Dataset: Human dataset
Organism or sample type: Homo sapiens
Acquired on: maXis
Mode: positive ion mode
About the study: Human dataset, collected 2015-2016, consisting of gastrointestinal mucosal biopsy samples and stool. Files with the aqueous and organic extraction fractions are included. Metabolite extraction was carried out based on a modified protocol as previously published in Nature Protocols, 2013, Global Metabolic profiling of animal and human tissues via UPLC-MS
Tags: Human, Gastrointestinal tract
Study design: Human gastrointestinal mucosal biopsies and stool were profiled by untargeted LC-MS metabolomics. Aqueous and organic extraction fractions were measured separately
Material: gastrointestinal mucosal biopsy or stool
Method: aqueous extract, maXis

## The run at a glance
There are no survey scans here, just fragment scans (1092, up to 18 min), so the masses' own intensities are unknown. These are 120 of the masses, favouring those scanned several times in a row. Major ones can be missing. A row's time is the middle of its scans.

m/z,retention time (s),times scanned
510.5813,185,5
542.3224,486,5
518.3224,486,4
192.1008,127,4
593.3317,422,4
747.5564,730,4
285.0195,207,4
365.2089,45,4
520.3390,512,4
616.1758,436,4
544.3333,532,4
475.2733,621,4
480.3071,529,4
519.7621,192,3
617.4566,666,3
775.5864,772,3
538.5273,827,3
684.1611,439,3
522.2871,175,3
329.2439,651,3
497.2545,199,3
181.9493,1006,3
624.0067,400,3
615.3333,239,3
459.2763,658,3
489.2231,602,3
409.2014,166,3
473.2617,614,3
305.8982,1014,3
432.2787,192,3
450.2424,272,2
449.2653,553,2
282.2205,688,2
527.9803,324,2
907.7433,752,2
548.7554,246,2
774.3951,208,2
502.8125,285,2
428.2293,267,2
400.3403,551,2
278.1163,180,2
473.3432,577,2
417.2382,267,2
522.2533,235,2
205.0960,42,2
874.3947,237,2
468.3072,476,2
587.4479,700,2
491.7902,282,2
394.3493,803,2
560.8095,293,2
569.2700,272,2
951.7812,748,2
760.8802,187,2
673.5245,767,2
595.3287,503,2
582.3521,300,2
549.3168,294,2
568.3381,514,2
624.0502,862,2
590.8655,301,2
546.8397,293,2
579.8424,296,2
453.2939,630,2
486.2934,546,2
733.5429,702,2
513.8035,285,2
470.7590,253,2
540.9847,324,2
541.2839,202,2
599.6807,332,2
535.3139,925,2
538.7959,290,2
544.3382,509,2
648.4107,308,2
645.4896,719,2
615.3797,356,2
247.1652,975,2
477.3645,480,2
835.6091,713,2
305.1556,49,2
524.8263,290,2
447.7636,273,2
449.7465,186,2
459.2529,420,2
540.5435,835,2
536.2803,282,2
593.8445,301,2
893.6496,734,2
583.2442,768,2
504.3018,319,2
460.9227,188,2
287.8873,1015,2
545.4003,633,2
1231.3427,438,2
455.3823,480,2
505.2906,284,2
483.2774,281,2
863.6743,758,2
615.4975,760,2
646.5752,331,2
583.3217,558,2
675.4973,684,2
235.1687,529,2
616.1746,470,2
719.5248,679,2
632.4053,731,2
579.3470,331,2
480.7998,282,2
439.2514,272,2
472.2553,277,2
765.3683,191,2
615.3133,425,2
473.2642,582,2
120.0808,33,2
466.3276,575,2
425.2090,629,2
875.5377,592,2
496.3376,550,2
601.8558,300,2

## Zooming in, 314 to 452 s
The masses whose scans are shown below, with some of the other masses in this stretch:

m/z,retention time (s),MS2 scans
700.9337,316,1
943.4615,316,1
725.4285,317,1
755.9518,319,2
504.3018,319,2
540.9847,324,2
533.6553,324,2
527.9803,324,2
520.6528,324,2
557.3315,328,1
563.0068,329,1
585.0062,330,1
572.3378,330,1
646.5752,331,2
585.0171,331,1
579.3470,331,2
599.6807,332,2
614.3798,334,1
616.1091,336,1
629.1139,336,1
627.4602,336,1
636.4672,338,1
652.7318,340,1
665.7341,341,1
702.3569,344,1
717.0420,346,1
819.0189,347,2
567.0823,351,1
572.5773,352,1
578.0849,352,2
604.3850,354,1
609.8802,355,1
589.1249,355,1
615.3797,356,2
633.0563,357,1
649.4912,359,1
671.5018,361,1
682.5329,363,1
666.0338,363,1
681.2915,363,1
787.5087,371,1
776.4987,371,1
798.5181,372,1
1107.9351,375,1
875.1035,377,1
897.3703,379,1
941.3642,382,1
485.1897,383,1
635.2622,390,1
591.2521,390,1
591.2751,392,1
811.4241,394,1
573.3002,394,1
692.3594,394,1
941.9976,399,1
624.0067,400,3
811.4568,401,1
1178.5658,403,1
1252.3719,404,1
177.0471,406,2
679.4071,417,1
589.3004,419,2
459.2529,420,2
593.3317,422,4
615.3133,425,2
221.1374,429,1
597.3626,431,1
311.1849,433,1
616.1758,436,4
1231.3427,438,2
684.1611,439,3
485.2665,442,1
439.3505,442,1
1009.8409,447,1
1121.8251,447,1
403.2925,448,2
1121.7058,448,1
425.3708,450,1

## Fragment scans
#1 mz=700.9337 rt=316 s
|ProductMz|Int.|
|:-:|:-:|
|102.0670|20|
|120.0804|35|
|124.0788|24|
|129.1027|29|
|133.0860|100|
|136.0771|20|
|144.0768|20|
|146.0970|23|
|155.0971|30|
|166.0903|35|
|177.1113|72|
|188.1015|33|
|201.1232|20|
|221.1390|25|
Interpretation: Fragments with one fitting formula: 146.0970 C10H12N+, 129.1027 C6H13N2O+, 120.0804 C8H10N+. Possible markers: 120.0804 (phenylalanine immonium).

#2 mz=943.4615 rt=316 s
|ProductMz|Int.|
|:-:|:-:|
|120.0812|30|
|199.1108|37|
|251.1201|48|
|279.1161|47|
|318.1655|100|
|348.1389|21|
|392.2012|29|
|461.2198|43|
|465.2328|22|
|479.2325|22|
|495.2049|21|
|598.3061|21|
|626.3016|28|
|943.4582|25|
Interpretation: Ion formula probably C45H67N8O12S+. Estimated probability 0.62.
Peaks:
  m/z 943.4582 precursor
  m/z 199.1108 C14H15O+
  m/z 120.0812 C8H10N+

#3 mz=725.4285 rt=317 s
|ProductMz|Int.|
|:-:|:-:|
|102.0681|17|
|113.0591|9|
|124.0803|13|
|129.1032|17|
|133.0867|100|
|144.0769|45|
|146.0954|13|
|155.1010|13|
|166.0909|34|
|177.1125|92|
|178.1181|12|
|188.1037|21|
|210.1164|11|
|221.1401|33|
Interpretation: No annotation.

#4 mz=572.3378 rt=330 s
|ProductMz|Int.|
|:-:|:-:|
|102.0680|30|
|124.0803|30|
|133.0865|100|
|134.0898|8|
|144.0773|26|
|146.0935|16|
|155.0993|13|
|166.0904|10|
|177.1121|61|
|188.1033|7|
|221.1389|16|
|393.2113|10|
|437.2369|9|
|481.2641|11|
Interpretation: Tentatively [N-]=[N+]=NCCOCCOCCOCCOCCOCCOCCOCCOCCOCCOCCOCCO (C24H49N3O12, [M+H]+). A better scan would help confirm this. Estimated probability 0.68.
Peaks:
  m/z 481.2641 C22H41O11+ (loss of C2H9N3O)
  m/z 437.2369 C20H37O10+
  m/z 393.2113 C18H33O9+
  m/z 221.1389 C10H21O5+
  m/z 188.1033 C7H14N3O3+
  m/z 177.1121 C8H17O4+
  m/z 133.0865 C6H13O3+
Structure candidates for C24H49N3O12 [M+H]+, most likely first:
  [N-]=[N+]=NCCOCCOCCOCCOCCOCCOCCOCCOCCOCCOCCOCCO (0.68)
  not listed (0.32)

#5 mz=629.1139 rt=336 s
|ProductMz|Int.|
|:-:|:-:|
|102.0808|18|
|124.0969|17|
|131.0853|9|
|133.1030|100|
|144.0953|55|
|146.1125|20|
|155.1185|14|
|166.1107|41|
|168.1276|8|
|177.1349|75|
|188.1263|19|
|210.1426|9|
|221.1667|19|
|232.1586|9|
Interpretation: Fragments with one fitting formula: 155.1185 C8H15N2O+, 131.0853 C10H11+.

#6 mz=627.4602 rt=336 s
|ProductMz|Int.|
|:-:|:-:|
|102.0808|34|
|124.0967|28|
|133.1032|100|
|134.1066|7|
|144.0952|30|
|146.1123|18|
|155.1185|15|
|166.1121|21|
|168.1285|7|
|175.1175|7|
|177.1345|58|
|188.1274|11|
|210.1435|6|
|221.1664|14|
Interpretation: Fragments with one fitting formula: 155.1185 C8H15N2O+.

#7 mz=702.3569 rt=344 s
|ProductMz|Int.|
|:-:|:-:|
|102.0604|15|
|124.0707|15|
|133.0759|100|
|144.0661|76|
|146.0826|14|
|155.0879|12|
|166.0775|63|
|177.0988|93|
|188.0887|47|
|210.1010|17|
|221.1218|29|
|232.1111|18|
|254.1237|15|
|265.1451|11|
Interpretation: Not annotated.

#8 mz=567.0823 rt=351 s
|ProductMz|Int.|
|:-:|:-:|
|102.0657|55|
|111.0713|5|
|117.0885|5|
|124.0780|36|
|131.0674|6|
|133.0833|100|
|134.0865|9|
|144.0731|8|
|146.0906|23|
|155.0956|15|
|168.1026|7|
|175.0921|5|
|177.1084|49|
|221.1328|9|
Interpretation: Fragments with one fitting formula: 168.1026 C9H14NO2+, 146.0906 C5H12N3O2+.

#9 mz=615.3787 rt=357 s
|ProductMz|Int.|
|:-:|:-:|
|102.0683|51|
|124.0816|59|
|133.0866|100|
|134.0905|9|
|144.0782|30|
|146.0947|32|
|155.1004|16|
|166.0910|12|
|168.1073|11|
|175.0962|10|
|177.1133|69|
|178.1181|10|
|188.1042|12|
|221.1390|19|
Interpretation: Not annotated.

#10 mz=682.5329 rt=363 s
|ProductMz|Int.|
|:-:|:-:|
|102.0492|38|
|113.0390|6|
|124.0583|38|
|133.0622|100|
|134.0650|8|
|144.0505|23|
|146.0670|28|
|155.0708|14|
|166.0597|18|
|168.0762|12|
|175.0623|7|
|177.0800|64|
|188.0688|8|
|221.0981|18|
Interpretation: Fragments with one fitting formula: 113.0390 C9H5+.

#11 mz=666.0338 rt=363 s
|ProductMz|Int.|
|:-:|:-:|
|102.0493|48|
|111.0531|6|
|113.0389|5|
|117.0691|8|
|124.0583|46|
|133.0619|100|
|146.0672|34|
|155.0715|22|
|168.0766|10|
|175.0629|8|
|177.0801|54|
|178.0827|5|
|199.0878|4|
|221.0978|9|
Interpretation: Fragments with one fitting formula: 117.0691 C9H9+, 113.0389 C9H5+.

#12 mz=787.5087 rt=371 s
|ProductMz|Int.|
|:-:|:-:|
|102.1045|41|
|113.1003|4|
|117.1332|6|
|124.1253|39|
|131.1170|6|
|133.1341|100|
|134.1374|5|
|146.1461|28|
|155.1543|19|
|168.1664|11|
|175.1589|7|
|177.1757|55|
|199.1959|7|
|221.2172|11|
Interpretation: Fragments with one fitting formula: 155.1543 C9H19N2+, 133.1341 C6H17N2O+.

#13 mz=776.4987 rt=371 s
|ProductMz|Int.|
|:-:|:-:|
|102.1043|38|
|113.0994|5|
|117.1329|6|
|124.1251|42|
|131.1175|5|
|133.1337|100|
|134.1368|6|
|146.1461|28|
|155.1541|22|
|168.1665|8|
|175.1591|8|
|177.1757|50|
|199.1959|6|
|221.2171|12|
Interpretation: Fragments with one fitting formula: 155.1541 C9H19N2+, 133.1337 C6H17N2O+.

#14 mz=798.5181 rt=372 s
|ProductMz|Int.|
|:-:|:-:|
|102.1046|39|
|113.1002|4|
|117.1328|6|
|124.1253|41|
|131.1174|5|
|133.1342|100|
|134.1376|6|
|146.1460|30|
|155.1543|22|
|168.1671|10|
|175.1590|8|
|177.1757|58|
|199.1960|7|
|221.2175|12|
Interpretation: Fragments with one fitting formula: 155.1543 C9H19N2+, 133.1342 C6H17N2O+.

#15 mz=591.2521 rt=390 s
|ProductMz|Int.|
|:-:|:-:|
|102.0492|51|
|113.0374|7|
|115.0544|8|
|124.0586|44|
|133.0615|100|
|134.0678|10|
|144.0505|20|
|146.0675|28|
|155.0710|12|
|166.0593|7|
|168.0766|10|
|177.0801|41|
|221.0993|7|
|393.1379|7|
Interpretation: Fragments with one fitting formula: 115.0544 C9H7+.

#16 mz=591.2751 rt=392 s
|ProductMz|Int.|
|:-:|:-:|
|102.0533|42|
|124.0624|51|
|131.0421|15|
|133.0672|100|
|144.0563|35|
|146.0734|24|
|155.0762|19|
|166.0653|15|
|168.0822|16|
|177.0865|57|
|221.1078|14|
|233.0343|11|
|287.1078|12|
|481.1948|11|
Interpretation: Fragments with one fitting formula: 102.0533 C4H8NO2+.

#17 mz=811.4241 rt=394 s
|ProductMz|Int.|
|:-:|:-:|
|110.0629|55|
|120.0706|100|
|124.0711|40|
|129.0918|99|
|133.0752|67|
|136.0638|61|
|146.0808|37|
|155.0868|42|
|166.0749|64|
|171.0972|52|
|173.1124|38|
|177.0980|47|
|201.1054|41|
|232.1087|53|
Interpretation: Fragments with one fitting formula: 146.0808 C6H12NO3+, 129.0918 C7H13O2+.

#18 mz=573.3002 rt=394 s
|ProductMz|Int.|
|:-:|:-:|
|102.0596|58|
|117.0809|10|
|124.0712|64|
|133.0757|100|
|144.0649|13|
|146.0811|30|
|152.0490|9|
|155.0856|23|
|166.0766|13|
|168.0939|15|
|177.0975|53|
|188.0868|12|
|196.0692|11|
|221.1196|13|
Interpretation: Fragments with one fitting formula: 155.0856 C12H11+, 146.0811 C6H12NO3+, 144.0649 C6H10NO3+.

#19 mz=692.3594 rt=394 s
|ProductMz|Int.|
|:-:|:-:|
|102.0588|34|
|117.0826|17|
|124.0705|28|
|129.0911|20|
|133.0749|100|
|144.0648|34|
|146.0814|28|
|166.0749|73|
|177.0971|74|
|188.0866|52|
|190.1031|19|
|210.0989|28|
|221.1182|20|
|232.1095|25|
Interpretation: Fragments with one fitting formula: 144.0648 C6H10NO3+.

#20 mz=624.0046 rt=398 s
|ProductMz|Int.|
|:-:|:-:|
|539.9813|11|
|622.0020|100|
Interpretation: Likely inorganic or metal-containing ion. Estimated probability 0.80.

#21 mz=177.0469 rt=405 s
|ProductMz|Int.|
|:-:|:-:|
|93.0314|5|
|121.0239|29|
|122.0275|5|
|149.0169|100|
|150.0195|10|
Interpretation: Formula candidates: C9H9N2S+ 0.09.

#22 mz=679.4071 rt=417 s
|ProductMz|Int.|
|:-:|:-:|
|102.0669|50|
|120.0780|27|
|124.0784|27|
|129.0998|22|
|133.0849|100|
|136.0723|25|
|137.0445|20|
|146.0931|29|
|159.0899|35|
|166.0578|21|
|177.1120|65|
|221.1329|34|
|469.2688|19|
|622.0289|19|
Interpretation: Tentatively HO-PEG15-OH, OCCOCCOCCOCCOCCOCCOCCOCCOCCOCCOCCOCCOCCOCCOCCO (C30H62O16, [M+H]+).

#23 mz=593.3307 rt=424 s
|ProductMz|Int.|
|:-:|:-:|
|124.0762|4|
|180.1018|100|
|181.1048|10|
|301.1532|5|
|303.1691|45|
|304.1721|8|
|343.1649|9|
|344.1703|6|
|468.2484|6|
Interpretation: Tentatively Urobilinogen, CCC1=C(C)C(Cc2[nH]c(Cc3[nH]c(CC4NC(=O)C(C)=C4CC)c(C)c3CCC(=O)O)c(CCC(=O)O)c2C)NC1=O (C33H44N4O6, [M+H]+). Estimated probability 0.65. Class: Tetrapyrroles and derivatives.
Peaks:
  m/z 303.1691 C17H23N2O3+
  m/z 301.1532 C17H21N2O3+
  m/z 180.1018 C10H14NO2+
  m/z 124.0762 C7H10NO+
Structure candidates for C33H44N4O6 [M+H]+, most likely first:
  Urobilinogen, CCC1=C(C)C(Cc2[nH]c(Cc3[nH]c(CC4NC(=O)C(C)=C4CC)c(C)c3CCC(=O)O)c(CCC(=O)O)c2C)NC1=O (0.65)
  CCC1=C(C)C(Cc2[nH]c(Cc3[nH]c(CC4NC(=O)C(CC)=C4C)c(C)c3CCC(=O)O)c(CCC(=O)O)c2C)NC1=O (0.06)
  not listed (0.29)

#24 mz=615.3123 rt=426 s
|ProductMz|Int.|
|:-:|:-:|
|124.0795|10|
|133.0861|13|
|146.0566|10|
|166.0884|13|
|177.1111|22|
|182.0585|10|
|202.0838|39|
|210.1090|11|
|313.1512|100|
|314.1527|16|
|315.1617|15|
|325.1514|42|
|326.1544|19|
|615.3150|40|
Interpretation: Appears at about the same time as scan 23, and the two masses fit one molecule, C33H44N4O6, as [M+H]+ there and [M+Na]+ here. That would make the ion C33H44N4NaO6+.
Structure candidates for C33H44N4O6 [M+Na]+, most likely first:
  Urobilinogen, CCC1=C(C)C(Cc2[nH]c(Cc3[nH]c(CC4NC(=O)C(C)=C4CC)c(C)c3CCC(=O)O)c(CCC(=O)O)c2C)NC1=O (0.47)
  not listed (0.53)

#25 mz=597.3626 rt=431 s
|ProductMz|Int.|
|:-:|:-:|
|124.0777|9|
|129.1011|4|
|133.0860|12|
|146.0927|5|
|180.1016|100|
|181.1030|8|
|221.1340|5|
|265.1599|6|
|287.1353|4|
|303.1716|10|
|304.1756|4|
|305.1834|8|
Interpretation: [M+H]+ of C33H48N4O6, probably Stercobilinogen, CCC1C(=O)NC(Cc2[nH]c(Cc3[nH]c(CC4NC(=O)C(C)C4CC)c(C)c3CCC(=O)O)c(CCC(=O)O)c2C)C1C. Estimated probability 0.71.
Peaks:
  m/z 305.1834 C17H25N2O3+
  m/z 265.1599 C19H21O+
  m/z 180.1016 C10H14NO2+
  m/z 146.0927 C5H12N3O2+
  m/z 129.1011 C6H13N2O+
Structure candidates for C33H48N4O6 [M+H]+, most likely first:
  Stercobilinogen, CCC1C(=O)NC(Cc2[nH]c(Cc3[nH]c(CC4NC(=O)C(C)C4CC)c(C)c3CCC(=O)O)c(CCC(=O)O)c2C)C1C (0.71)
  not listed (0.29)

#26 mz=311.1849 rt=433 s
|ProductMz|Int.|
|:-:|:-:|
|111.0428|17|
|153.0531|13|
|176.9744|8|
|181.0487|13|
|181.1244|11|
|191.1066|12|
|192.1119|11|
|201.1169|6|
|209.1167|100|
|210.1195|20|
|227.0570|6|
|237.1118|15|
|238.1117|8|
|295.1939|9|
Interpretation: Ion formula probably C17H27O5+. Estimated probability 0.66.
Peaks:
  m/z 237.1118 C13H17O4+ (loss of C4H10O)
  m/z 209.1167 C12H17O3+
  m/z 191.1066 C12H15O2+
  m/z 181.0487 C9H9O4+
  m/z 153.0531 C8H9O3+
  m/z 111.0428 C6H7O2+

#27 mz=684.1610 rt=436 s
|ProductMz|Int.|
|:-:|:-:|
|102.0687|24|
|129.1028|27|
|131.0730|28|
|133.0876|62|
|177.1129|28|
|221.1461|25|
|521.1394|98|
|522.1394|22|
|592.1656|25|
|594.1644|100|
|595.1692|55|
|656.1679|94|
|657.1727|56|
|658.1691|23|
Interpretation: Losses from the precursor: CO to 656.1679. Fragments with one fitting formula: 129.1028 C6H13N2O+.

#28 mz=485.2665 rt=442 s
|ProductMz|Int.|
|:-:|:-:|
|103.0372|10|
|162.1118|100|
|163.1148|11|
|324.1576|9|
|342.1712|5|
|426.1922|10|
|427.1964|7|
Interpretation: Losses from the precursor: C3H9N to 426.1922. Fragments with one fitting formula: 103.0372 C4H7O3+.

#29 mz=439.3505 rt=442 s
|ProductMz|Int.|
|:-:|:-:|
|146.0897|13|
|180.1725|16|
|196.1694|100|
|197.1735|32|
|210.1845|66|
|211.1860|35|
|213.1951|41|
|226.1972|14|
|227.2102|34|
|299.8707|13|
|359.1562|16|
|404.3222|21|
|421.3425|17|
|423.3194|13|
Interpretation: Ion formula probably C25H47N2O4+. A better scan would help confirm this. Some main peaks are unassigned, so the spectrum may be mixed.

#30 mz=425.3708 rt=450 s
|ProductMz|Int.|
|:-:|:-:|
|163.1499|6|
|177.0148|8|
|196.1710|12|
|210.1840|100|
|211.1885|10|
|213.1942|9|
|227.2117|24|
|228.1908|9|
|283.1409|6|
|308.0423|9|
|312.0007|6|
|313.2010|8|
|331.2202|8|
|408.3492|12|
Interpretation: Ion formula probably C25H49N2O3+. A better scan would help confirm this. Estimated probability 0.75.
Peaks:
  m/z 227.2117 C13H27N2O+
  m/z 213.1942 C12H25N2O+
  m/z 210.1840 C13H24NO+

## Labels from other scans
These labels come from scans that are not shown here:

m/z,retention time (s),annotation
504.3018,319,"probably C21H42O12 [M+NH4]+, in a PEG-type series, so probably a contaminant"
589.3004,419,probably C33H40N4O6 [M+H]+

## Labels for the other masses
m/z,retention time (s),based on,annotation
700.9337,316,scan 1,unassigned
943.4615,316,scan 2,tentatively C45H67N8O12S+
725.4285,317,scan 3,unassigned
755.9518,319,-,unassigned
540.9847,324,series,"likely a PEG-type polymer or detergent, one of a series with steps of C2H4O"
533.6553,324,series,"likely a PEG-type polymer or detergent, one of a series with steps of C2H4O"
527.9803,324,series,"likely a PEG-type polymer or detergent, one of a series with steps of C2H4O"
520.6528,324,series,"likely a PEG-type polymer or detergent, one of a series with steps of C2H4O"
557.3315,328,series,"likely a PEG-type polymer or detergent, one of a series with steps of C2H4O"
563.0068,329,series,"likely a PEG-type polymer or detergent, one of a series with steps of C2H4O"
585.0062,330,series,"likely a PEG-type polymer or detergent, one of a series with steps of C2H4O"
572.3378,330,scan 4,"tentatively [N-]=[N+]=NCCOCCOCCOCCOCCOCCOCCOCCOCCOCCOCCOCCO, C24H49N3O12 [M+H]+, usually a lab contaminant"
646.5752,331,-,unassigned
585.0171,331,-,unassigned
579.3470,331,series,"likely a PEG-type polymer or detergent, one of a series with steps of C2H4O"
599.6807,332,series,"likely a PEG-type polymer or detergent, one of a series with steps of C2H4O"
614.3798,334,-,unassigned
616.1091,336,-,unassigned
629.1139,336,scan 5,unassigned
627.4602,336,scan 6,unassigned
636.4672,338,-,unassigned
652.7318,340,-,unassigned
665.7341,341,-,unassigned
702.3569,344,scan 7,unassigned
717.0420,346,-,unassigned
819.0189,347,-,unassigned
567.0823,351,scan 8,unassigned
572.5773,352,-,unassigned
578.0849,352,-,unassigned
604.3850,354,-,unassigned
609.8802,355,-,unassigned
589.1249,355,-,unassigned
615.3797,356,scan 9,unassigned
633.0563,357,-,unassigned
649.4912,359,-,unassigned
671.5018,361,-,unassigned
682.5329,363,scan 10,unassigned
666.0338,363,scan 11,unassigned
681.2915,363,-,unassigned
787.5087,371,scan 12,unassigned
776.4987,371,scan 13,unassigned
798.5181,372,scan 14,unassigned
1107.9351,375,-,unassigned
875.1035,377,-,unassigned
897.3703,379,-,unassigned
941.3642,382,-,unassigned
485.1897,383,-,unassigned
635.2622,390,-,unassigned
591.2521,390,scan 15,unassigned
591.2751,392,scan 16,unassigned
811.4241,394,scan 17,unassigned
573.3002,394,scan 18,unassigned
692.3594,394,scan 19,unassigned
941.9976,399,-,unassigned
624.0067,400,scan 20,probably an inorganic or metal-containing ion
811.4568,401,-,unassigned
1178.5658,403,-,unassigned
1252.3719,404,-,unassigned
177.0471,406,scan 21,unassigned
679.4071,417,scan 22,"tentatively HO-PEG15-OH, C30H62O16 [M+H]+, usually a lab contaminant"
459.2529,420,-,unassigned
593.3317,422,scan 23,"tentatively Urobilinogen, C33H44N4O6 [M+H]+"
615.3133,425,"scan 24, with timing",probably [M+Na]+ of the molecule that gives 593.3317 (tentatively Urobilinogen)
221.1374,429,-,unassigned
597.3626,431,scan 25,"likely Stercobilinogen, C33H48N4O6 [M+H]+"
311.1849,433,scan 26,tentatively C17H27O5+
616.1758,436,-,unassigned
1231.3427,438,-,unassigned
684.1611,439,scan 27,unassigned
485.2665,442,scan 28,unassigned
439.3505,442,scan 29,tentatively C25H47N2O4+ (the spectrum may be mixed)
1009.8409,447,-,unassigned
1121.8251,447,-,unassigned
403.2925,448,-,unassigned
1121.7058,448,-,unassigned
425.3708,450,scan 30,tentatively C25H49N2O3+

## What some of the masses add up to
- At 422 s, 2 masses probably come from one molecule, tentatively Urobilinogen (C33H44N4O6): 593.3317 [M+H]+ and 615.3133 [M+Na]+.